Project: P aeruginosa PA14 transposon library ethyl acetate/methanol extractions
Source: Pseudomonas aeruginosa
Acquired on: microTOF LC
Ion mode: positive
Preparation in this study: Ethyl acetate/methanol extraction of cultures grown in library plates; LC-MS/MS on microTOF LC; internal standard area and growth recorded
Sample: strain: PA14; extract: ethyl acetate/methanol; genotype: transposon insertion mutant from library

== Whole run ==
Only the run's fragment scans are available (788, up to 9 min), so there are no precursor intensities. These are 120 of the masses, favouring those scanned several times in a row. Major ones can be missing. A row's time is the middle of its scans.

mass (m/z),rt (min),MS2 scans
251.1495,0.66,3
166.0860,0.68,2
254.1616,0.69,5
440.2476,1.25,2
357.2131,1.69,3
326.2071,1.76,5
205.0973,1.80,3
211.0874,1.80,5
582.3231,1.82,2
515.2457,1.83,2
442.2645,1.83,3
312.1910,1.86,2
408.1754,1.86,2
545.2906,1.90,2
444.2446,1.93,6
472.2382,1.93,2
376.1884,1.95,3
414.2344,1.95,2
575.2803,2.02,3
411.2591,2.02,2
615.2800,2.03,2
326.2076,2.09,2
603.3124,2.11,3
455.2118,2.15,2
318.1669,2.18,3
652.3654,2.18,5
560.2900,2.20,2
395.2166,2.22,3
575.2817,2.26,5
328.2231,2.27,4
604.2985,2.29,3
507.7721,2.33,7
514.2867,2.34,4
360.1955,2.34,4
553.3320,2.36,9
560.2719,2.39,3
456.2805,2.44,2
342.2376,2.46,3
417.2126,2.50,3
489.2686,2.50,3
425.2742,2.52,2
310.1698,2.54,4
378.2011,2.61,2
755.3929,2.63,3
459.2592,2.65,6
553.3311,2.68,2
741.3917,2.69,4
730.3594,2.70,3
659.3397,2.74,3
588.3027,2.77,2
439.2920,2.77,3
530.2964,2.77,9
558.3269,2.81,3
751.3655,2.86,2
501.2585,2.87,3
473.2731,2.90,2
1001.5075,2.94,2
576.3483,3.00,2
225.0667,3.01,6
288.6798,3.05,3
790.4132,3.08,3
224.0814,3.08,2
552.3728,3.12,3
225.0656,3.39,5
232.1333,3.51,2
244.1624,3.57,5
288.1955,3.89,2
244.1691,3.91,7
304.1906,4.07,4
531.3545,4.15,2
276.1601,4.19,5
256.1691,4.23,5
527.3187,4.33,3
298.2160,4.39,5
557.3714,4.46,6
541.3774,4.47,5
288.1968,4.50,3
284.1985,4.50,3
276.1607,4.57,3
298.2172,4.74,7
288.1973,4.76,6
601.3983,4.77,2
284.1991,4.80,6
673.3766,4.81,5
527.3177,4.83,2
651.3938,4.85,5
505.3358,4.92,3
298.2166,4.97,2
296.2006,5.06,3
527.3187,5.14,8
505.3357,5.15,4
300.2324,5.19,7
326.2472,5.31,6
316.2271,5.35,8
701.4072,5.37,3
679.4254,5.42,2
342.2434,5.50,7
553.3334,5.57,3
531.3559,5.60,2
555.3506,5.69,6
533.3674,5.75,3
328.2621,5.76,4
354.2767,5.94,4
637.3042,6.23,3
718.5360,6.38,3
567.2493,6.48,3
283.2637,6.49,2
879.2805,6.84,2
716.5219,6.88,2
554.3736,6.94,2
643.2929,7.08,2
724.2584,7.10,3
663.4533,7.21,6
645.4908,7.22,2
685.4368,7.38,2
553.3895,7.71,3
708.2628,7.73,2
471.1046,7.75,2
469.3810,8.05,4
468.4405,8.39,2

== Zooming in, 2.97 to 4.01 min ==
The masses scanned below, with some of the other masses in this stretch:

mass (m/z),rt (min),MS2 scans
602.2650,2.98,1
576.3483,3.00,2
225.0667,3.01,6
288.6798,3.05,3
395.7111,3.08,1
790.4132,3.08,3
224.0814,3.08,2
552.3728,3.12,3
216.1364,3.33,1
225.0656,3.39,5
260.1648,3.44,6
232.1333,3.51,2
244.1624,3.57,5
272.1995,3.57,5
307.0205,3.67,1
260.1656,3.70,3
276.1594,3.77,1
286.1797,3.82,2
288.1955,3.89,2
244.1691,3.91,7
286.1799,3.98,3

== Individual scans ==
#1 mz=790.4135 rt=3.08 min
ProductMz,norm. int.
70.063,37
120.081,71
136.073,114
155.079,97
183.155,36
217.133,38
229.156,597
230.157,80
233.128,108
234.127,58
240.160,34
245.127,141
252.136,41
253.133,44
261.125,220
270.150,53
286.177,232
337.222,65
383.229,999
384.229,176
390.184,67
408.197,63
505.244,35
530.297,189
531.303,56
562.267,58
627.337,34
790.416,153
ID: [M+H]+ of C41H55N7O9; a weak lead is CCC(C)C(NC(=O)C1CCCN1C(=O)CNC(=O)C1CCCN1C(=O)C(Cc1ccccc1)NC(=O)C1CCCN1C(=O)C(N)Cc1ccc(O)cc1)C(=O)O or something close to it.
Assigned peaks:
120.081: C8H10N+
136.073: C3H10N3O3+
229.156: C11H21N2O3+
233.128: C13H17N2O2+
234.127: C17H16N+
253.133: C16H17N2O+
790.416: C41H56N7O9+ (precursor)

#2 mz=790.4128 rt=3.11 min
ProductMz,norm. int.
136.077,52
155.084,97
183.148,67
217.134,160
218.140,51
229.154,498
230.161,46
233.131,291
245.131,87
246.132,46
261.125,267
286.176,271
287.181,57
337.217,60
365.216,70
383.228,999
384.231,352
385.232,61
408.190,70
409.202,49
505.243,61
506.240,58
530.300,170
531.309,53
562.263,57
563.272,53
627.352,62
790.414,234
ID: [M+H]+ of C41H55N7O9; probably CCC(C)C(NC(=O)C1CCCN1C(=O)CNC(=O)C1CCCN1C(=O)C(Cc1ccccc1)NC(=O)C1CCCN1C(=O)C(N)Cc1ccc(O)cc1)C(=O)O or a near isomer.
Assigned peaks:
136.077: C8H10NO+
155.084: C12H11+
217.134: C13H17N2O+
229.154: C11H21N2O3+
230.161: C9H20N5O2+
790.414: C41H56N7O9+ (precursor)

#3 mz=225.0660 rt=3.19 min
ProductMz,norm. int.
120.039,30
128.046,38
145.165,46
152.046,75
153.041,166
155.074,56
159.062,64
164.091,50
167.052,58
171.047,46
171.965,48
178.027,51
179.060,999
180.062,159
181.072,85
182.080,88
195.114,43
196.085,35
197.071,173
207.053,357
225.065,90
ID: [M+H]+ of C13H8N2O2, probably phenazine-1-carboxylic acid, O=C(O)c1cccc2nc3ccccc3nc12. A better scan would help confirm this.
Assigned peaks:
179.060: C12H7N2+ (CH2O2 lost)
197.071: C12H9N2O+ (CO lost)
225.065: C13H9N2O2+ (precursor)
Possible structures for C13H8N2O2 [M+H]+ (probability):
phenazine-1-carboxylic acid, O=C(O)c1cccc2nc3ccccc3nc12 0.75
none of these 0.25

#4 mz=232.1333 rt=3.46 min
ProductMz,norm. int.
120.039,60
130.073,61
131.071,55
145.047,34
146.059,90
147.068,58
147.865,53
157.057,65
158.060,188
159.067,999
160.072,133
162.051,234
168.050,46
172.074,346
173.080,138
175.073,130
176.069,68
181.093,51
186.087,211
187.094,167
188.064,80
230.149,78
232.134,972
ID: Likely formula C14H17NO2 ([M+H]+, ion C14H18NO2+). A better scan would help confirm this.
Assigned peaks:
146.059: C9H8NO+ (C5H10O lost)
158.060: C10H8NO+ (C4H10O lost)
172.074: C11H10NO+ (C3H8O lost)
176.069: C10H10NO2+ (C4H8 lost)
232.134: C14H18NO2+ (precursor)

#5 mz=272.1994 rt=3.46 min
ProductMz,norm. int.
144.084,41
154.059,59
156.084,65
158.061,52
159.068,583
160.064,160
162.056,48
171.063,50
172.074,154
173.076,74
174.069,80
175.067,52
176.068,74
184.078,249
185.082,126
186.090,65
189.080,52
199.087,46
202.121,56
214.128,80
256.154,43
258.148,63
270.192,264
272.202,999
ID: [M+H]+ of C18H25NO; a weak lead is 2-Nonylquinolin-4(1h)-One, CCCCCCCCCc1cc(=O)c2ccccc2[nH]1 or something close to it.

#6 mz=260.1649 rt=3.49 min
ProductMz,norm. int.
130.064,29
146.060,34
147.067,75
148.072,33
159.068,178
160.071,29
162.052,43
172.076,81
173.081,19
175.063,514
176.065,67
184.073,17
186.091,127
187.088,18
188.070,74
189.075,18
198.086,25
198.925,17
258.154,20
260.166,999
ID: Likely calcium adduct ion: CaC15H26N+.

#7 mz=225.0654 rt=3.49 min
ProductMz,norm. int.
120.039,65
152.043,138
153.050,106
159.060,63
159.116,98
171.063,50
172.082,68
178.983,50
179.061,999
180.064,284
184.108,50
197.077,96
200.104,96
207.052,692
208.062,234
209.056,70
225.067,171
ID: [M+H]+ of C13H8N2O2; best candidate, uncertain: phenazine-1-carboxylic acid, O=C(O)c1cccc2nc3ccccc3nc12. A better scan would help confirm this.
Assigned peaks:
179.061: C12H7N2+ (CH2O2 lost)
225.067: C13H9N2O2+ (precursor)
Possible structures for C13H8N2O2 [M+H]+ (probability):
phenazine-1-carboxylic acid, O=C(O)c1cccc2nc3ccccc3nc12 0.57
none of these 0.43

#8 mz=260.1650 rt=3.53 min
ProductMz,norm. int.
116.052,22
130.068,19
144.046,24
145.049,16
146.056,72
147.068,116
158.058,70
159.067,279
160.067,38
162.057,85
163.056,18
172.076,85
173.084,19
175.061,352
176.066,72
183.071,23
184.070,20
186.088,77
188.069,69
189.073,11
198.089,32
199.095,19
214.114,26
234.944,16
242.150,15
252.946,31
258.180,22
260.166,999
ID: Likely calcium adduct ion: CaC15H26N+.

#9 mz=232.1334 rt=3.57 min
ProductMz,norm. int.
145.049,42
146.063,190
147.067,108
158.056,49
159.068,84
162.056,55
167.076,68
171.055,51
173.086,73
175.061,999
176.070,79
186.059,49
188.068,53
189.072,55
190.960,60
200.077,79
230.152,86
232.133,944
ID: Likely formula C14H17NO2 ([M+H]+, ion C14H18NO2+). A better scan would help confirm this.
Assigned peaks:
162.056: C9H8NO2+ (C5H10 lost)
176.070: C10H10NO2+ (C4H8 lost)
232.133: C14H18NO2+ (precursor)

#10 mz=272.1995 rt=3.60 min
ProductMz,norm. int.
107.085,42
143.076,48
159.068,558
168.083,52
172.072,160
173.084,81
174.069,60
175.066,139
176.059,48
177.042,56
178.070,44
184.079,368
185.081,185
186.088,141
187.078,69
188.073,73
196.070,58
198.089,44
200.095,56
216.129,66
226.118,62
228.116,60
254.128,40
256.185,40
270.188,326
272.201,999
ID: Likely formula C18H25NO ([M+H]+, ion C18H26NO+).

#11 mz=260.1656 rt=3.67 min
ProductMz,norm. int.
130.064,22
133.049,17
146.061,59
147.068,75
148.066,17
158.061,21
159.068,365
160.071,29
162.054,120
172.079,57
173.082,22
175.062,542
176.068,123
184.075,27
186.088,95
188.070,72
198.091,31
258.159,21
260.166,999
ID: Likely calcium adduct ion: CaC15H26N+.

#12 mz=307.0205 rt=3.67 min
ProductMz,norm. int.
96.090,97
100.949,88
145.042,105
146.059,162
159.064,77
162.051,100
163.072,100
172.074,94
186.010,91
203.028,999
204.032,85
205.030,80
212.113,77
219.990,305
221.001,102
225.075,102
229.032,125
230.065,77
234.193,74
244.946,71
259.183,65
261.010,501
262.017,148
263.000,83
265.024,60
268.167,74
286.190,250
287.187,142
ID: Ion formula probably C13H11N2O3S2+.
Assigned peaks:
146.059: C9H8NO+ (C4H3NO2S2 lost)
203.028: C10H7N2OS+ (C3H4O2S lost)
219.990: C10H6NOS2+ (C3H5NO2 lost)
221.001: C9H5N2O3S+ (C4H6S lost)
229.032: C13H9O2S+ (H2N2OS lost)

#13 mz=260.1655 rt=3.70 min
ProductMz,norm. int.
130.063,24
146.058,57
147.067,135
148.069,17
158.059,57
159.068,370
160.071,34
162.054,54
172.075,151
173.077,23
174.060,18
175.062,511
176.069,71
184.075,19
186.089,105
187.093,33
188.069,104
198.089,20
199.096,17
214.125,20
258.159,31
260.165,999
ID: Likely calcium adduct ion: CaC15H26N+.

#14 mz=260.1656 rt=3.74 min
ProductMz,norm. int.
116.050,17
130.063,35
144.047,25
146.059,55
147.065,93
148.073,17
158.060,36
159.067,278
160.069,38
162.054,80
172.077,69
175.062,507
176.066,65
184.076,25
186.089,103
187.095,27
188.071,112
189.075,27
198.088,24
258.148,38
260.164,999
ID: Likely calcium adduct ion: CaC15H26N+.

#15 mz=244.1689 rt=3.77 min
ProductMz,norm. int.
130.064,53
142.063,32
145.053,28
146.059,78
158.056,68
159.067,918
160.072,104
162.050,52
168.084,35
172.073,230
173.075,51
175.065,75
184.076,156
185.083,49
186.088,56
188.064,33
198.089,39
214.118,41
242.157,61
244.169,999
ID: [M+H]+ of C16H21NO, probably HHQ, CCCCCCCc1cc(=O)c2ccccc2[nH]1. Class: Quinolines and derivatives.
Assigned peaks:
130.064: C9H8N+ (C7H14O lost)
146.059: C9H8NO+ (C7H14 lost)
244.169: C16H22NO+ (precursor)
Possible structures for C16H21NO [M+H]+ (probability):
HHQ, CCCCCCCc1cc(=O)c2ccccc2[nH]1 0.89
none of these 0.11

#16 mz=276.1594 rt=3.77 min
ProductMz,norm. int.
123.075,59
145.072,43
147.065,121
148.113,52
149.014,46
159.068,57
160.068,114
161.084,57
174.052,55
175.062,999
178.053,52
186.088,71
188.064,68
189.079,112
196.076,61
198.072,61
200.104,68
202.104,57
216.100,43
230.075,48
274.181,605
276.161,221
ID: Ion formula probably C16H22NO3+.
Assigned peaks:
148.113: C10H14N+ (C6H8O3 lost)
196.076: C13H10NO+
216.100: C13H14NO2+ (C3H8O lost)
276.161: C16H22NO3+ (precursor)

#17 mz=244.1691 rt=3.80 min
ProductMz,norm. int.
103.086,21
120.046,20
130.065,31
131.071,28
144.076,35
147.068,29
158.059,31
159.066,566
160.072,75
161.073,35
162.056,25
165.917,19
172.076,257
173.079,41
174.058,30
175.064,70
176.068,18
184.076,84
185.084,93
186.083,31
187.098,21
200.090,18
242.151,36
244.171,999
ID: Ion formula C16H22NO+; adduct and structure open.

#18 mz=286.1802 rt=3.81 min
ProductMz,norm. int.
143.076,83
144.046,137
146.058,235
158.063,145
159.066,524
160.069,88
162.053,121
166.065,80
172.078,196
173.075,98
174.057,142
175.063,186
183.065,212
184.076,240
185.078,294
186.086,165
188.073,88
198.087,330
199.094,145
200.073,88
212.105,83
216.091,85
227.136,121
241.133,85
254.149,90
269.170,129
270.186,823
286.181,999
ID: Ion formula C18H24NO2+; adduct and structure open.

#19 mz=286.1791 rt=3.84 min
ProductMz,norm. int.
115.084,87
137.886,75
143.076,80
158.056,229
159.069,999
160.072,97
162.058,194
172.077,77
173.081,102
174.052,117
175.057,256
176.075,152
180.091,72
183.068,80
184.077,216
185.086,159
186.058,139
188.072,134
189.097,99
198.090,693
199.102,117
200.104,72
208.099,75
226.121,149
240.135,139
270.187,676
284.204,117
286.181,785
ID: Ion formula probably C18H24NO2+. A better scan would help confirm this.

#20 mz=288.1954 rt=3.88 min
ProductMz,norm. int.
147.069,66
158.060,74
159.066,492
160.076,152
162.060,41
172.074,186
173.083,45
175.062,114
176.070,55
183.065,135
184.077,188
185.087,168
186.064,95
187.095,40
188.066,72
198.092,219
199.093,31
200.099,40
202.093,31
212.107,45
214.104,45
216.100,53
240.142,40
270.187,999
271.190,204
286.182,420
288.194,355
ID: Ion formula probably C18H26NO2+. A better scan would help confirm this.
Assigned peaks:
158.060: C10H8NO+ (C8H18O lost)
160.076: C10H10NO+ (C8H16O lost)
172.074: C11H10NO+ (C7H16O lost)
176.070: C10H10NO2+ (C8H16 lost)
216.100: C13H14NO2+ (C5H12 lost)
270.187: C18H24NO+ (H2O lost)
288.194: C18H26NO2+ (precursor)

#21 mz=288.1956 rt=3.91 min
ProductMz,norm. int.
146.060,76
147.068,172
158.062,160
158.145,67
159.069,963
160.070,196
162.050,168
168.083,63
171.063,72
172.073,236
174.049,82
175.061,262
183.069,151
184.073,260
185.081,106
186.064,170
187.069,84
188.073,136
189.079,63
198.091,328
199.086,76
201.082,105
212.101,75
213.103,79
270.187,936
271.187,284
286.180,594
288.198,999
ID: Ion formula C18H26NO2+; adduct and structure open.

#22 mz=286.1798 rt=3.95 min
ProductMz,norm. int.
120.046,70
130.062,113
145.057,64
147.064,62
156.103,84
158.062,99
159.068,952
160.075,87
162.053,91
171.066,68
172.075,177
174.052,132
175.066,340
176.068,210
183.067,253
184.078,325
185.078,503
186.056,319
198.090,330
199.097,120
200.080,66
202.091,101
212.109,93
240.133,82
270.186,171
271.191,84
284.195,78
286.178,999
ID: [M+H]+ of C18H23NO2; a weak lead is CCCCCC=CCc1c(C)c(O)c2ccccc2[n+]1[O-] or something close to it. Class: Quinolines and derivatives.
Assigned peaks:
120.046: C7H6NO+ (C11H18O lost)
156.103: C8H14NO2+ (C10H10 lost)
158.062: C10H8NO+ (C8H16O lost)
160.075: C10H10NO+ (C8H14O lost)
162.053: C9H8NO2+ (C9H16 lost)
172.075: C11H10NO+ (C7H14O lost)
184.078: C12H10NO+ (C6H14O lost)
186.056: C11H8NO2+ (C7H16 lost)
198.090: C13H12NO+ (C5H12O lost)
212.109: C14H14NO+ (C4H10O lost)
286.178: C18H24NO2+ (precursor)
Possible structures for C18H23NO2 [M+H]+ (probability):
CCCCCC=CCc1c(C)c(O)c2ccccc2[n+]1[O-] 0.45
1-hydroxy-2-(non-1-en-1-yl)quinolin-4-one, CCCCCCCC=Cc1cc(=O)c2ccccc2n1O 0.05
1-hydroxy-2-[(E)-non-2-enyl]quinolin-4-one, CCCCCCC=CCc1cc(=O)c2ccccc2n1O 0.04
none of these 0.46

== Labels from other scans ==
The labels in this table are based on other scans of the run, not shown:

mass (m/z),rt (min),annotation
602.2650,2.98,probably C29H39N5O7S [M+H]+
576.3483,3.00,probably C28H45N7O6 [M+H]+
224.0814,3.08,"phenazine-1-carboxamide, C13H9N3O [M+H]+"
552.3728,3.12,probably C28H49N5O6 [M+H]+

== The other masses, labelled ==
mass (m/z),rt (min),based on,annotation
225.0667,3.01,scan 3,"likely phenazine-1-carboxylic acid, C13H8N2O2 [M+H]+"
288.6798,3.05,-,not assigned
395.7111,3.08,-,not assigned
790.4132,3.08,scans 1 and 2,"likely CCC(C)C(NC(=O)C1CCCN1C(=O)CNC(=O)C1CCCN1C(=O)C(Cc1ccccc1)NC(=O)C1CCCN1C(=O)C(N)Cc1ccc(O)cc1)C(=O)O or an isomer, C41H55N7O9 [M+H]+"
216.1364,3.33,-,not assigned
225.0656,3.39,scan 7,"tentatively phenazine-1-carboxylic acid, C13H8N2O2 [M+H]+"
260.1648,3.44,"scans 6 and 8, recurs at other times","probably a calcium adduct ion (perhaps background, or a peak's tail)"
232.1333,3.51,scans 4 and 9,probably C14H17NO2 [M+H]+
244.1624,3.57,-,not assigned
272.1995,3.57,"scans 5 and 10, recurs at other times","tentatively 2-Nonylquinolin-4(1h)-One or an isomer, C18H25NO [M+H]+ (perhaps background, or a peak's tail)"
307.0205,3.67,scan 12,tentatively C13H11N2O3S2+
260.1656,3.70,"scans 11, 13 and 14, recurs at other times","probably a calcium adduct ion (perhaps background, or a peak's tail)"
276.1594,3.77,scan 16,tentatively C16H22NO3+
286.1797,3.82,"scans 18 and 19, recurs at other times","probably C18H24NO2+ (perhaps background, or a peak's tail)"
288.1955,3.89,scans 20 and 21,tentatively C18H26NO2+
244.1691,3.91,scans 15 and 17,"likely HHQ, C16H21NO [M+H]+"
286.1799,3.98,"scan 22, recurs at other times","tentatively CCCCCC=CCc1c(C)c(O)c2ccccc2[n+]1[O-] or an isomer, C18H23NO2 [M+H]+ (perhaps background, or a peak's tail)"